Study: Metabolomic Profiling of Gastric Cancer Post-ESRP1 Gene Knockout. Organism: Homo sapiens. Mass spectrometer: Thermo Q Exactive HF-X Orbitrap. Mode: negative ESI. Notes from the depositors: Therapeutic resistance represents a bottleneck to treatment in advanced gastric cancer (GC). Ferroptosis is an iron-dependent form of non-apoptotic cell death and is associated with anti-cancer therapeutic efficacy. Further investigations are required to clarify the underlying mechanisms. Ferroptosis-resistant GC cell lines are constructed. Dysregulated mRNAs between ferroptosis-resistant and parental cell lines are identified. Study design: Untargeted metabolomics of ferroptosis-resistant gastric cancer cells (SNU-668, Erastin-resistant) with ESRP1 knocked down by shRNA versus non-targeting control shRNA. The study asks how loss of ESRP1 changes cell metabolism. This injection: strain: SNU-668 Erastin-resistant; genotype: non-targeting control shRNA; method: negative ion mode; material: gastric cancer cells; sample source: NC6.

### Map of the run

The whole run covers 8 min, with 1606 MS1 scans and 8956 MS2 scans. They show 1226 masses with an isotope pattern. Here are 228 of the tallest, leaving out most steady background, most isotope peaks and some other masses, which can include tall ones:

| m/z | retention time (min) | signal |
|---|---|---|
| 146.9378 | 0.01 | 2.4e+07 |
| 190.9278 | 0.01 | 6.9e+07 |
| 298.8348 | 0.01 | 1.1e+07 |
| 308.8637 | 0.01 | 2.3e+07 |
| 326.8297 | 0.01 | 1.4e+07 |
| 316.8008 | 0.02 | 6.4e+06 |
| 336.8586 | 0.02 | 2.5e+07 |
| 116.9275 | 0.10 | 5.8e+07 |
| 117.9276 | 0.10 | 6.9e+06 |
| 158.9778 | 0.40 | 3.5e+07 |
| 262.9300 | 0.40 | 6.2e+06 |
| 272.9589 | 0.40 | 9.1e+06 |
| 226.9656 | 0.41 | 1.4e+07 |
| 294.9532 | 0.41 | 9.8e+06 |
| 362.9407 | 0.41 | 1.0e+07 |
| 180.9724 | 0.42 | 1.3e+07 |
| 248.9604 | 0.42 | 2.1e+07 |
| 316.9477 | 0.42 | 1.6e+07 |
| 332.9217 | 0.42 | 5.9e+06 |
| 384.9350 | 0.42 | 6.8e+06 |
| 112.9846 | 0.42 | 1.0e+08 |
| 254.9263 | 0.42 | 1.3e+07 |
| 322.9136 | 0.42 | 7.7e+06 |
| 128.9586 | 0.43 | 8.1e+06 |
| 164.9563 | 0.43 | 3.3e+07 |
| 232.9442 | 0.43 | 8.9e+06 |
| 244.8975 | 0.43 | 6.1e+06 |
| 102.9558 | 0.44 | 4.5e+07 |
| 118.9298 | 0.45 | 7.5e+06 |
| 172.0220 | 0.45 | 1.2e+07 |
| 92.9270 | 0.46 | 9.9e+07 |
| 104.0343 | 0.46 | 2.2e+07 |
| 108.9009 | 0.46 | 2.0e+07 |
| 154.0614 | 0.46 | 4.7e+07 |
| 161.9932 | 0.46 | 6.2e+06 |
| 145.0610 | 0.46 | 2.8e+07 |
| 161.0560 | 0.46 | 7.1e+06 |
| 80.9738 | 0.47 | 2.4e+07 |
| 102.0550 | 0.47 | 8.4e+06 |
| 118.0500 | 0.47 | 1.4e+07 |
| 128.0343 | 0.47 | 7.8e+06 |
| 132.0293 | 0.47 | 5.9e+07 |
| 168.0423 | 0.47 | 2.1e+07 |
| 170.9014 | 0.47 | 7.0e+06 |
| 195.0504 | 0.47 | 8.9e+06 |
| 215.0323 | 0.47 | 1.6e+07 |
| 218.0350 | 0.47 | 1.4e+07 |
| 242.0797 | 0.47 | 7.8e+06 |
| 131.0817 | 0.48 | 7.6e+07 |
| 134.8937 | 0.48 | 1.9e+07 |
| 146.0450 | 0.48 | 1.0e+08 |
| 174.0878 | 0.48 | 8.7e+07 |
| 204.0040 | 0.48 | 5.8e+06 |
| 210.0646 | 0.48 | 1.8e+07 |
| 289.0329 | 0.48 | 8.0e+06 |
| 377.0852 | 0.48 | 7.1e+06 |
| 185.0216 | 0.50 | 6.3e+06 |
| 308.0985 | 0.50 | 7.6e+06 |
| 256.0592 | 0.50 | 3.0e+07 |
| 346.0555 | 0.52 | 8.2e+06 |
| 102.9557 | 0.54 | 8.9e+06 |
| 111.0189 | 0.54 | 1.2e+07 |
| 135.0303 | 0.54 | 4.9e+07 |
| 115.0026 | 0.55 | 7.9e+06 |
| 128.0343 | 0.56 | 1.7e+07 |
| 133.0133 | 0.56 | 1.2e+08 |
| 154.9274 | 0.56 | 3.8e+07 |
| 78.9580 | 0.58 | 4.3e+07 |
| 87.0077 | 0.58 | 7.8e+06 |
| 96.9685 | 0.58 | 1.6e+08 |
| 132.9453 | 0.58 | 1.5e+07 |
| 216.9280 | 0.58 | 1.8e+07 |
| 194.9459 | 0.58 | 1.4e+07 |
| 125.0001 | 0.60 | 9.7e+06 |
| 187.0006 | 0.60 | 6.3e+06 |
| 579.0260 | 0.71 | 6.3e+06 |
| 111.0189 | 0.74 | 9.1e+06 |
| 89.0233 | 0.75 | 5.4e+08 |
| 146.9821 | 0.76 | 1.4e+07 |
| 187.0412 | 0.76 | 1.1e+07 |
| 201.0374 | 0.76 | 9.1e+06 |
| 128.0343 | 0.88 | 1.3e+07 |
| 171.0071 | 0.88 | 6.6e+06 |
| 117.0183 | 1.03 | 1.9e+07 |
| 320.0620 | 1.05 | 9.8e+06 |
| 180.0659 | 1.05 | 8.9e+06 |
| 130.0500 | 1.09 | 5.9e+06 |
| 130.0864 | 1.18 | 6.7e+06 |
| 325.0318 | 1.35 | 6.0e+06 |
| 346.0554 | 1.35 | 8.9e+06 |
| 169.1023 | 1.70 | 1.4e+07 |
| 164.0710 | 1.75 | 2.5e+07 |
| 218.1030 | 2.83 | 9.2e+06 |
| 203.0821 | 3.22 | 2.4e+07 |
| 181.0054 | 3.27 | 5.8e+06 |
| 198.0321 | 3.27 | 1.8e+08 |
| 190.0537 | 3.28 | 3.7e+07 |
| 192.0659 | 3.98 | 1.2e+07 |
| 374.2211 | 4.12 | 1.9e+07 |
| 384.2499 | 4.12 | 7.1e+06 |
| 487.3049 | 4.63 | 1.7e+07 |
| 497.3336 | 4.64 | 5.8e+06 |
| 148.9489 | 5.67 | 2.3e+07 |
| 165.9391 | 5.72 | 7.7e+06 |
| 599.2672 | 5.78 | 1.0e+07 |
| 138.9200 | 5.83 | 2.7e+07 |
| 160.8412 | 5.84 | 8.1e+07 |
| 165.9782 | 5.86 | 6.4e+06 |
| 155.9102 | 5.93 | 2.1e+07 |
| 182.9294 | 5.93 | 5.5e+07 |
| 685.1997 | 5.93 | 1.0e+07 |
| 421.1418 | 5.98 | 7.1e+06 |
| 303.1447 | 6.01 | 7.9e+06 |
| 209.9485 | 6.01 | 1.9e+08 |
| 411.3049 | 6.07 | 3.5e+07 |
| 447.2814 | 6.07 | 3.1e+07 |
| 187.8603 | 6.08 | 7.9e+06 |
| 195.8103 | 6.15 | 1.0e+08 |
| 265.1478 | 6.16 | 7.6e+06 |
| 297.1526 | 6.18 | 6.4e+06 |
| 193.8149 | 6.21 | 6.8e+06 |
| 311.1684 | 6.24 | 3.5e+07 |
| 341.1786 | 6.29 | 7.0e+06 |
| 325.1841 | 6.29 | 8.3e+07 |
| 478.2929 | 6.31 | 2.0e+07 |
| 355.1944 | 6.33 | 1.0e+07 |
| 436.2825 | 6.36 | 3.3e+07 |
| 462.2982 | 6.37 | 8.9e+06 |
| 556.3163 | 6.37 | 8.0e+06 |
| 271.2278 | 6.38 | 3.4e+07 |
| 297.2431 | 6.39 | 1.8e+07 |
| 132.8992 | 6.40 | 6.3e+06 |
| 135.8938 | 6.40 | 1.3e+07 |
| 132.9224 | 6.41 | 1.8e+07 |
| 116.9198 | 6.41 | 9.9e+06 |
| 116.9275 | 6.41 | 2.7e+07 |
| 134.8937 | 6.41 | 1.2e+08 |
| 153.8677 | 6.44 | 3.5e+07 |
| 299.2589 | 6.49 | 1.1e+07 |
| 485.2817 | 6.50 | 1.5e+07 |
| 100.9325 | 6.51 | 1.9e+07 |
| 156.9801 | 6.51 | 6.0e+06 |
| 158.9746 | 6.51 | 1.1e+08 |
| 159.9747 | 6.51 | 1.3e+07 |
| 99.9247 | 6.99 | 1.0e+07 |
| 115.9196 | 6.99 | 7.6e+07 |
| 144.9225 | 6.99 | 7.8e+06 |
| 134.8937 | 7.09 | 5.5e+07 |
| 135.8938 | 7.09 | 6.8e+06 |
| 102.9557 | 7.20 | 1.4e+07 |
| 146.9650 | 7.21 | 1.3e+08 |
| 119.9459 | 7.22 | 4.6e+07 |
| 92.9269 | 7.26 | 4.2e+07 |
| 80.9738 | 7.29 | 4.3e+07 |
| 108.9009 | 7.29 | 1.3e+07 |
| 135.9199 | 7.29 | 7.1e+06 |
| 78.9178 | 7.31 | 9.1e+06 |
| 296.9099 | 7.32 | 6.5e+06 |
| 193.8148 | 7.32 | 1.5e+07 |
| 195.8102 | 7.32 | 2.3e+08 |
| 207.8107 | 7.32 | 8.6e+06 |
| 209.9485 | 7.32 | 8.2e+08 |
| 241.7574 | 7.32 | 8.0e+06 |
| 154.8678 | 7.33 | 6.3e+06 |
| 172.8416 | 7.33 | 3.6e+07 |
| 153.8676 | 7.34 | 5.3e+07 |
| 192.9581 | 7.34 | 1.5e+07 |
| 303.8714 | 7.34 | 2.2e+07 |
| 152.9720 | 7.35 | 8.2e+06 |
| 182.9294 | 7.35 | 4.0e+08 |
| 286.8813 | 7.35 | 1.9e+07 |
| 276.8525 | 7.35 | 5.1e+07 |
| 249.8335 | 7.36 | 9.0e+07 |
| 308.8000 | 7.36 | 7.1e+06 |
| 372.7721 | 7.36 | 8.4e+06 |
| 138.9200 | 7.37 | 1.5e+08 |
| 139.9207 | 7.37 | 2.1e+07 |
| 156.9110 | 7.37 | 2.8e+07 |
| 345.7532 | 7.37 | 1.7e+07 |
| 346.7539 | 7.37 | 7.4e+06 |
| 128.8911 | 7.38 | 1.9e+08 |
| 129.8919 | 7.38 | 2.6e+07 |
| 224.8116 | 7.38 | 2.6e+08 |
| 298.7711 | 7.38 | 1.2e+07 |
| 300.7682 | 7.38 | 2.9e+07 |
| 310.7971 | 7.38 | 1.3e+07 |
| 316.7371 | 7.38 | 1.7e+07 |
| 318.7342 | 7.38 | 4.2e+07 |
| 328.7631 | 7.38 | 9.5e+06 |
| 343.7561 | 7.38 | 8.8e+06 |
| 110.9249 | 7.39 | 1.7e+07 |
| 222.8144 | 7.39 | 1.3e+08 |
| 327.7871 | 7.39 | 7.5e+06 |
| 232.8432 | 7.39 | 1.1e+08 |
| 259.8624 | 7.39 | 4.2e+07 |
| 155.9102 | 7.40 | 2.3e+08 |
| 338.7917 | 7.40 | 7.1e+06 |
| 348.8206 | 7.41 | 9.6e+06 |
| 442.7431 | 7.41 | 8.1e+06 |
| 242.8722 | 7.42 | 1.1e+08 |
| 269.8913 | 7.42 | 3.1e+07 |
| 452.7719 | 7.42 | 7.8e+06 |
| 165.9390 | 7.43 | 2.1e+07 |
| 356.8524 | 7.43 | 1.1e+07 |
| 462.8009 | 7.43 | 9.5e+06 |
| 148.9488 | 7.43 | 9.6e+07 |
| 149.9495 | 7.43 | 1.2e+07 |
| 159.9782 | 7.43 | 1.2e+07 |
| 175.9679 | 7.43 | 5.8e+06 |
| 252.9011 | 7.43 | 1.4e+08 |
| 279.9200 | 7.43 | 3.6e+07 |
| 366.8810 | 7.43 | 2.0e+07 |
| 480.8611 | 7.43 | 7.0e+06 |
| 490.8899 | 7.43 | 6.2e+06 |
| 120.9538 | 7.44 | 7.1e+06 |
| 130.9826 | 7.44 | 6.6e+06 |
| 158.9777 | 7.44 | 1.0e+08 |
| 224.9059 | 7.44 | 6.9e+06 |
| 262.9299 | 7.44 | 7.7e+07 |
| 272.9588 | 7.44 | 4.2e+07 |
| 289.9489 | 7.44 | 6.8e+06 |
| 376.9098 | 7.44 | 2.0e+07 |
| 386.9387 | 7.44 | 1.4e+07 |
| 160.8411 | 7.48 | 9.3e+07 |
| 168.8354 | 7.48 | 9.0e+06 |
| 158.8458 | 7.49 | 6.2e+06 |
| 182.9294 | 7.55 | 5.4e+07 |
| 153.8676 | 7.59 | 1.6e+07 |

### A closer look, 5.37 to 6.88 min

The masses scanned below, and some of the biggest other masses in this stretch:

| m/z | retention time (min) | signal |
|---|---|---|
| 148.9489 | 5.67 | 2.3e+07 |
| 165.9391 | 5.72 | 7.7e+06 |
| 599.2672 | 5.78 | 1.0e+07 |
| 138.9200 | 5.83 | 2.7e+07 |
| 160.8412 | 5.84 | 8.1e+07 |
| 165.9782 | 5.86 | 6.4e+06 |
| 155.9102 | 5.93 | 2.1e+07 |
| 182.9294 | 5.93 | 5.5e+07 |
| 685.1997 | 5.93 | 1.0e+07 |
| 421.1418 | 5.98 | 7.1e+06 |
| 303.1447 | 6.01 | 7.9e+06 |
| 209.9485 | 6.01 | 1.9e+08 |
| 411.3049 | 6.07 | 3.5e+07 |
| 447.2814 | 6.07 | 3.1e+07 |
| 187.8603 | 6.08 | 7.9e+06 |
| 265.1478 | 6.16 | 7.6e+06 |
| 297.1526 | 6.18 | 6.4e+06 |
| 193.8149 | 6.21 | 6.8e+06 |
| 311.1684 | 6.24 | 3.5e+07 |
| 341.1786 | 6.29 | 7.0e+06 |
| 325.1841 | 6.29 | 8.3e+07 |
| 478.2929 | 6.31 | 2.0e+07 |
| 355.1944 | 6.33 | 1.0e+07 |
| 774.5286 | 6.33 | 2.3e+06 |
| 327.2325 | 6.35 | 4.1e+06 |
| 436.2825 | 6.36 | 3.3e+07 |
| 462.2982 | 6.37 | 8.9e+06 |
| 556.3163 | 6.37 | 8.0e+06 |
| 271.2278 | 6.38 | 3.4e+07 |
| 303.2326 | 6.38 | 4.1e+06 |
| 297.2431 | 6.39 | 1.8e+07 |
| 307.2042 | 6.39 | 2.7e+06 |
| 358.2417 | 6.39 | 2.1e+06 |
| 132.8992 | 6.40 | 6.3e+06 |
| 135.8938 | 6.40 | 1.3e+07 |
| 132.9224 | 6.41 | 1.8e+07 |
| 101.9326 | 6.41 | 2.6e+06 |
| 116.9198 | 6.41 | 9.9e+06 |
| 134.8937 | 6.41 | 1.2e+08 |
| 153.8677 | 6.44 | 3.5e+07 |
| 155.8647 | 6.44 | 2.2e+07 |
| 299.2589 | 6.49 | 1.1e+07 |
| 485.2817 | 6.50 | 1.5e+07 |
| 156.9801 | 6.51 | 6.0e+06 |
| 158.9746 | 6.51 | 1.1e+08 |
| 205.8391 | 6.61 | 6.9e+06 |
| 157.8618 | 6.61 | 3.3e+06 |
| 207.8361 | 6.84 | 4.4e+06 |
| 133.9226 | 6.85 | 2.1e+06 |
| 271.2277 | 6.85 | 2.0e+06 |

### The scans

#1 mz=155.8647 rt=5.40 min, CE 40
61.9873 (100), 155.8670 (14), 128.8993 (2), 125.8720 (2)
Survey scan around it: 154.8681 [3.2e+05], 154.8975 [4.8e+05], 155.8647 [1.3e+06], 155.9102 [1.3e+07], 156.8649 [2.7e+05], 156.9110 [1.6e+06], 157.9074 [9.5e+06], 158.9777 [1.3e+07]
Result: Likely inorganic or metal-containing ion. The spectrum may be mixed.

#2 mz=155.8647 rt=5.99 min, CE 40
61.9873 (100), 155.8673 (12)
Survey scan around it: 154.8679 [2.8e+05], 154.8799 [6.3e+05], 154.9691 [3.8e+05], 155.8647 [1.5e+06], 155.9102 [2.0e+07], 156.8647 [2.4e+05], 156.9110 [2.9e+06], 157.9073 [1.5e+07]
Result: Likely inorganic or metal-containing ion. A better scan would help confirm this. The spectrum may be mixed.

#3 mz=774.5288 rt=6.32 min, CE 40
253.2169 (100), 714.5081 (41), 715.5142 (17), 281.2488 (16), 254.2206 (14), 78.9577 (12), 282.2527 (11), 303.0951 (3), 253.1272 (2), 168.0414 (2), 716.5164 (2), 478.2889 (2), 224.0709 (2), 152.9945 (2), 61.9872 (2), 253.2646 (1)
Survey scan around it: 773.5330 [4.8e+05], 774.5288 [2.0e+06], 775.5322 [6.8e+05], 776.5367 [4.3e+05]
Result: The ion is C41H77NO10P-.

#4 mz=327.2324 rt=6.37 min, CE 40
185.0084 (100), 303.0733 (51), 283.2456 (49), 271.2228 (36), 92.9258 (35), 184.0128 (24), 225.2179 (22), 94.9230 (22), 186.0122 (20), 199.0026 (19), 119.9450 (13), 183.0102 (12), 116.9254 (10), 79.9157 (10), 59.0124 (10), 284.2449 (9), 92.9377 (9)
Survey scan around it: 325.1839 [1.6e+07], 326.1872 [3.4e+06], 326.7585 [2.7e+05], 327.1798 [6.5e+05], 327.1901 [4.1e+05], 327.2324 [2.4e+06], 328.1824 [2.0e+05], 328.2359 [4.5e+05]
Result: The ion is C22H31O2-.

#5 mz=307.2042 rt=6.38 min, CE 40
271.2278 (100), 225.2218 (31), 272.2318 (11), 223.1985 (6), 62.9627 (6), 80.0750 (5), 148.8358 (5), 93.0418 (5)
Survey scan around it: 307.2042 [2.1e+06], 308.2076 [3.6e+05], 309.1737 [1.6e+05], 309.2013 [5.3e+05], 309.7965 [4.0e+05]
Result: The ion is C16H32ClO3-. Another ion of the same compound would help confirm this.

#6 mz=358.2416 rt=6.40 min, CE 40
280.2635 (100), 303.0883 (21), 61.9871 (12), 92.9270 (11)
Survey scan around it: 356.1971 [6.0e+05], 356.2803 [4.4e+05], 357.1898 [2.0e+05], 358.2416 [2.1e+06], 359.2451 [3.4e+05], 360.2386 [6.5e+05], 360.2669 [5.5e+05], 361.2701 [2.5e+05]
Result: Ion formula probably C19H36NO3S-.

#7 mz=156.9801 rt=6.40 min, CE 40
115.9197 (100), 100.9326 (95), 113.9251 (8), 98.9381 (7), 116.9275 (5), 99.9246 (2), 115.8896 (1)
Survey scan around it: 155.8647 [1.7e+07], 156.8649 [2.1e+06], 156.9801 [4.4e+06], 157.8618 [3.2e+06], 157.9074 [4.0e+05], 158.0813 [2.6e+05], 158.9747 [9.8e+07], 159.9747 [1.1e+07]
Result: Likely inorganic or metal-containing ion.

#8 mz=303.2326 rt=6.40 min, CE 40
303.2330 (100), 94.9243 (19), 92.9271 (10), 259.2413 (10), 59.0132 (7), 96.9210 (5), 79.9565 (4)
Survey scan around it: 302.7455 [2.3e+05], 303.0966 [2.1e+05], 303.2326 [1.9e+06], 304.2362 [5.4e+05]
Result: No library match. No confident formula. Precursor loses CO2 to 259.2413.

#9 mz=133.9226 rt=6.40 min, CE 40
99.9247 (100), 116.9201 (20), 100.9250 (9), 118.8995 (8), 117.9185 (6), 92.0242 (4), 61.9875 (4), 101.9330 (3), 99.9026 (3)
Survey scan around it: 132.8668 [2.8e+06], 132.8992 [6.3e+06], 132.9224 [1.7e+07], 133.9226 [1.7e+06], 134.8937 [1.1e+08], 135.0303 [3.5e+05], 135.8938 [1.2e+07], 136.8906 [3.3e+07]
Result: Likely inorganic or metal-containing ion.

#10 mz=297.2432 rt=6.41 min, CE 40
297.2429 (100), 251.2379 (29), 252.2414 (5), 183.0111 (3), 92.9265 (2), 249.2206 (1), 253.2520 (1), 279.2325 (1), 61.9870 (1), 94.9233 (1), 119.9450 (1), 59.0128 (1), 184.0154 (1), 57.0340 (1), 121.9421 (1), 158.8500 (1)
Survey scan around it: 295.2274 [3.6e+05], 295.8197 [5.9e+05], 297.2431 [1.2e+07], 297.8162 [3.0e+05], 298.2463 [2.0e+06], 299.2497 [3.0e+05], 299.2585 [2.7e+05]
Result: The ion is C18H33O3-.

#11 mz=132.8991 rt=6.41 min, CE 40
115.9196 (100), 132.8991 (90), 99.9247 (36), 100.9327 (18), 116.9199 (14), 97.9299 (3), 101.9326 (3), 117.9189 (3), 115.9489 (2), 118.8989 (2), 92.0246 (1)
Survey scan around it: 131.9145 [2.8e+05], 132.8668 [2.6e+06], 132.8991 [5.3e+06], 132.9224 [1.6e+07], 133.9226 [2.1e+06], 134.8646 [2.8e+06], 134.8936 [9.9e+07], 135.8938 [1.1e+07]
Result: Likely inorganic or metal-containing ion. The spectrum may be mixed.

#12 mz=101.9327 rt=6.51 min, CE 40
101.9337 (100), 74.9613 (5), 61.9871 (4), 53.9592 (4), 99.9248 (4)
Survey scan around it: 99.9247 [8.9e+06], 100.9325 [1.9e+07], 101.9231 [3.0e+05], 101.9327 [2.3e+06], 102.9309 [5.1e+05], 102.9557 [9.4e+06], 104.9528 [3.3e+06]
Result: Likely inorganic or metal-containing ion.

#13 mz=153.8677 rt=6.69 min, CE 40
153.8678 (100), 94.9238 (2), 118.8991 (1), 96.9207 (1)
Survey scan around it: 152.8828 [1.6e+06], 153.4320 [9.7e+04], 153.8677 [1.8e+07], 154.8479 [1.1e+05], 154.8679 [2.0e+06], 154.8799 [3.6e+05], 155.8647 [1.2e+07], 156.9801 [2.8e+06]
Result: Likely inorganic or metal-containing ion. A better scan would help confirm this.

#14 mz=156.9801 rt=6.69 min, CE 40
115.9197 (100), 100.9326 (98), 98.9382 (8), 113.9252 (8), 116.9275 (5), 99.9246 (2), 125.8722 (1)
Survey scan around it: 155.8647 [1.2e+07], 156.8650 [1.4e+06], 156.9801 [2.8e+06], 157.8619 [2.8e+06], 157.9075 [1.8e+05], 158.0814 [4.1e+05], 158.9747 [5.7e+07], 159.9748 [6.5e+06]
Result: Likely inorganic or metal-containing ion.

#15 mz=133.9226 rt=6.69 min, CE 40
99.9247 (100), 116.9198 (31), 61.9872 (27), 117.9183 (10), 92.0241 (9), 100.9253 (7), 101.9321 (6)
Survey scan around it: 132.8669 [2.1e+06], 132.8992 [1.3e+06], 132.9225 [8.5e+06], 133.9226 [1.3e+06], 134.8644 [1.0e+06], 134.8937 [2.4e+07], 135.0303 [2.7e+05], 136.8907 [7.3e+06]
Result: Likely inorganic or metal-containing ion.

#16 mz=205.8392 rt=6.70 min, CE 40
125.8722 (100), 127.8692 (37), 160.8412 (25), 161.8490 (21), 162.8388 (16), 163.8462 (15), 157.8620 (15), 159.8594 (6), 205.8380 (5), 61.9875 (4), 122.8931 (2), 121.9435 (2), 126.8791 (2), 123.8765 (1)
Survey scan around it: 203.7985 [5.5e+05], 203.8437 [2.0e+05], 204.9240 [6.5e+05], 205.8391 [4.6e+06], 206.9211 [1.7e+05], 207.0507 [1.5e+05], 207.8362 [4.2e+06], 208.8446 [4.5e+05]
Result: Likely inorganic or metal-containing ion.

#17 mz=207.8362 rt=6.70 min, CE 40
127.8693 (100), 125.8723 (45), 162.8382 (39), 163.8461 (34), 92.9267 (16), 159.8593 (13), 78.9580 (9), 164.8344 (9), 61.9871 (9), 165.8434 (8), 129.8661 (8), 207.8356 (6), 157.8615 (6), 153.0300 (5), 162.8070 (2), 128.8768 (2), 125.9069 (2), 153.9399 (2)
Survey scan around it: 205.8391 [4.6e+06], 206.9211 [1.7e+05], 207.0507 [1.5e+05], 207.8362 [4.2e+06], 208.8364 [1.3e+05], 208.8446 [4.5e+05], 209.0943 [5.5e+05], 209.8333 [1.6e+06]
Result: Likely inorganic or metal-containing ion.

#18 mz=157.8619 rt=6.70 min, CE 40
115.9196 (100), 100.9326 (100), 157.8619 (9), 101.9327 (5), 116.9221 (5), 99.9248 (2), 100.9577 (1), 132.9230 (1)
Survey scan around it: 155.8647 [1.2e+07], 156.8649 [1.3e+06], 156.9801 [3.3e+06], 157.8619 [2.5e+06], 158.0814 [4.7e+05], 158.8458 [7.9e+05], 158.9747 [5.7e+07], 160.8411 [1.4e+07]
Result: Likely inorganic or metal-containing ion.

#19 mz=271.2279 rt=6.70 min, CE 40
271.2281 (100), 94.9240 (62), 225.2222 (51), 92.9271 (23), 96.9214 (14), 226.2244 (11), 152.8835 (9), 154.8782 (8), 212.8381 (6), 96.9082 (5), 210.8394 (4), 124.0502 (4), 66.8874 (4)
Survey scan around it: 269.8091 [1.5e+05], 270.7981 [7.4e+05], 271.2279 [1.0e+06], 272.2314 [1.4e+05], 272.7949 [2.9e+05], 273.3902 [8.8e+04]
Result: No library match. No confident formula. Precursor loses CH2O2 to 225.2222.

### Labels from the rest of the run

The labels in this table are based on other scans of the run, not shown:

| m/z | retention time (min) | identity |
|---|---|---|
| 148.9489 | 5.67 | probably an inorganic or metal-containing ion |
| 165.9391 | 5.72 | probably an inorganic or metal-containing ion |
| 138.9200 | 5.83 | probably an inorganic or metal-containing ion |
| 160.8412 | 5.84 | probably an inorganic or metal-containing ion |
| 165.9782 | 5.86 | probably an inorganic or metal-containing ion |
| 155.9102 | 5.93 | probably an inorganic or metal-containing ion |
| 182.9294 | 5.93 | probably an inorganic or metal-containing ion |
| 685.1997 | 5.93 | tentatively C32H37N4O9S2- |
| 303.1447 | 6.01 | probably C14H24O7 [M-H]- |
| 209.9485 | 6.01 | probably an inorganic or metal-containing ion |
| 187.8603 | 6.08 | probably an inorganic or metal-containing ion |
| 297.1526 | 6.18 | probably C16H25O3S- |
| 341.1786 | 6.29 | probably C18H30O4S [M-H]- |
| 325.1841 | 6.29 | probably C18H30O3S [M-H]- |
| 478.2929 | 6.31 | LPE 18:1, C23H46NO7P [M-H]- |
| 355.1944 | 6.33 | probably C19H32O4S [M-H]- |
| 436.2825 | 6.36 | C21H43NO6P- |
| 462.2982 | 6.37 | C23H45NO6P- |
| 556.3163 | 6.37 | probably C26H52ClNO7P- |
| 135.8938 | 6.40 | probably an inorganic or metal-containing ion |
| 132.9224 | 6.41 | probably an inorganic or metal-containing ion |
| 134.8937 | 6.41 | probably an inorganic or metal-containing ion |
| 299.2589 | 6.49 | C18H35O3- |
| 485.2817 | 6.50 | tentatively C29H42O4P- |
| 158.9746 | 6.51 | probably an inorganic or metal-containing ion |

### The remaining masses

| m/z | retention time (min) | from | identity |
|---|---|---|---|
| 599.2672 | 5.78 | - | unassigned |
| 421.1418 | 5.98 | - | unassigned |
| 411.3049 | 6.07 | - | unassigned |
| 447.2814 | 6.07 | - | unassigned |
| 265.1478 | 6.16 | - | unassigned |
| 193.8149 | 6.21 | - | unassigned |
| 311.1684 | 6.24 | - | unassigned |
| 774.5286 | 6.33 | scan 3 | probably C41H77NO10P- |
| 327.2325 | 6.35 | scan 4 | probably C22H31O2- |
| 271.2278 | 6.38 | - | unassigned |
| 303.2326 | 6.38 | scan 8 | unassigned |
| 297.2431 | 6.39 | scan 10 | probably C18H33O3- |
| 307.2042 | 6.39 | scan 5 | probably C16H32ClO3- |
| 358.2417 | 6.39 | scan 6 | tentatively C19H36NO3S- |
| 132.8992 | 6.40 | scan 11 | probably an inorganic or metal-containing ion |
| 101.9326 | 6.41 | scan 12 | probably an inorganic or metal-containing ion |
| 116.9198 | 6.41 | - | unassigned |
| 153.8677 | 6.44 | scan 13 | probably an inorganic or metal-containing ion |
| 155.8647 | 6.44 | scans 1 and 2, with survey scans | probably an isotope peak of 153.8677 |
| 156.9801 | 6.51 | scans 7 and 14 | probably an inorganic or metal-containing ion |
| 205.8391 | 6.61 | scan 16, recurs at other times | probably an inorganic or metal-containing ion (perhaps background, or a peak's tail) |
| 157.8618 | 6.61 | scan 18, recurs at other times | probably an inorganic or metal-containing ion (perhaps background, or a peak's tail) |
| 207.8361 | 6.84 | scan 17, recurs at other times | probably an inorganic or metal-containing ion (perhaps background, or a peak's tail) |
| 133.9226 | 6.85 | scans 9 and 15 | probably an inorganic or metal-containing ion |
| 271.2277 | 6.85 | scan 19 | unassigned |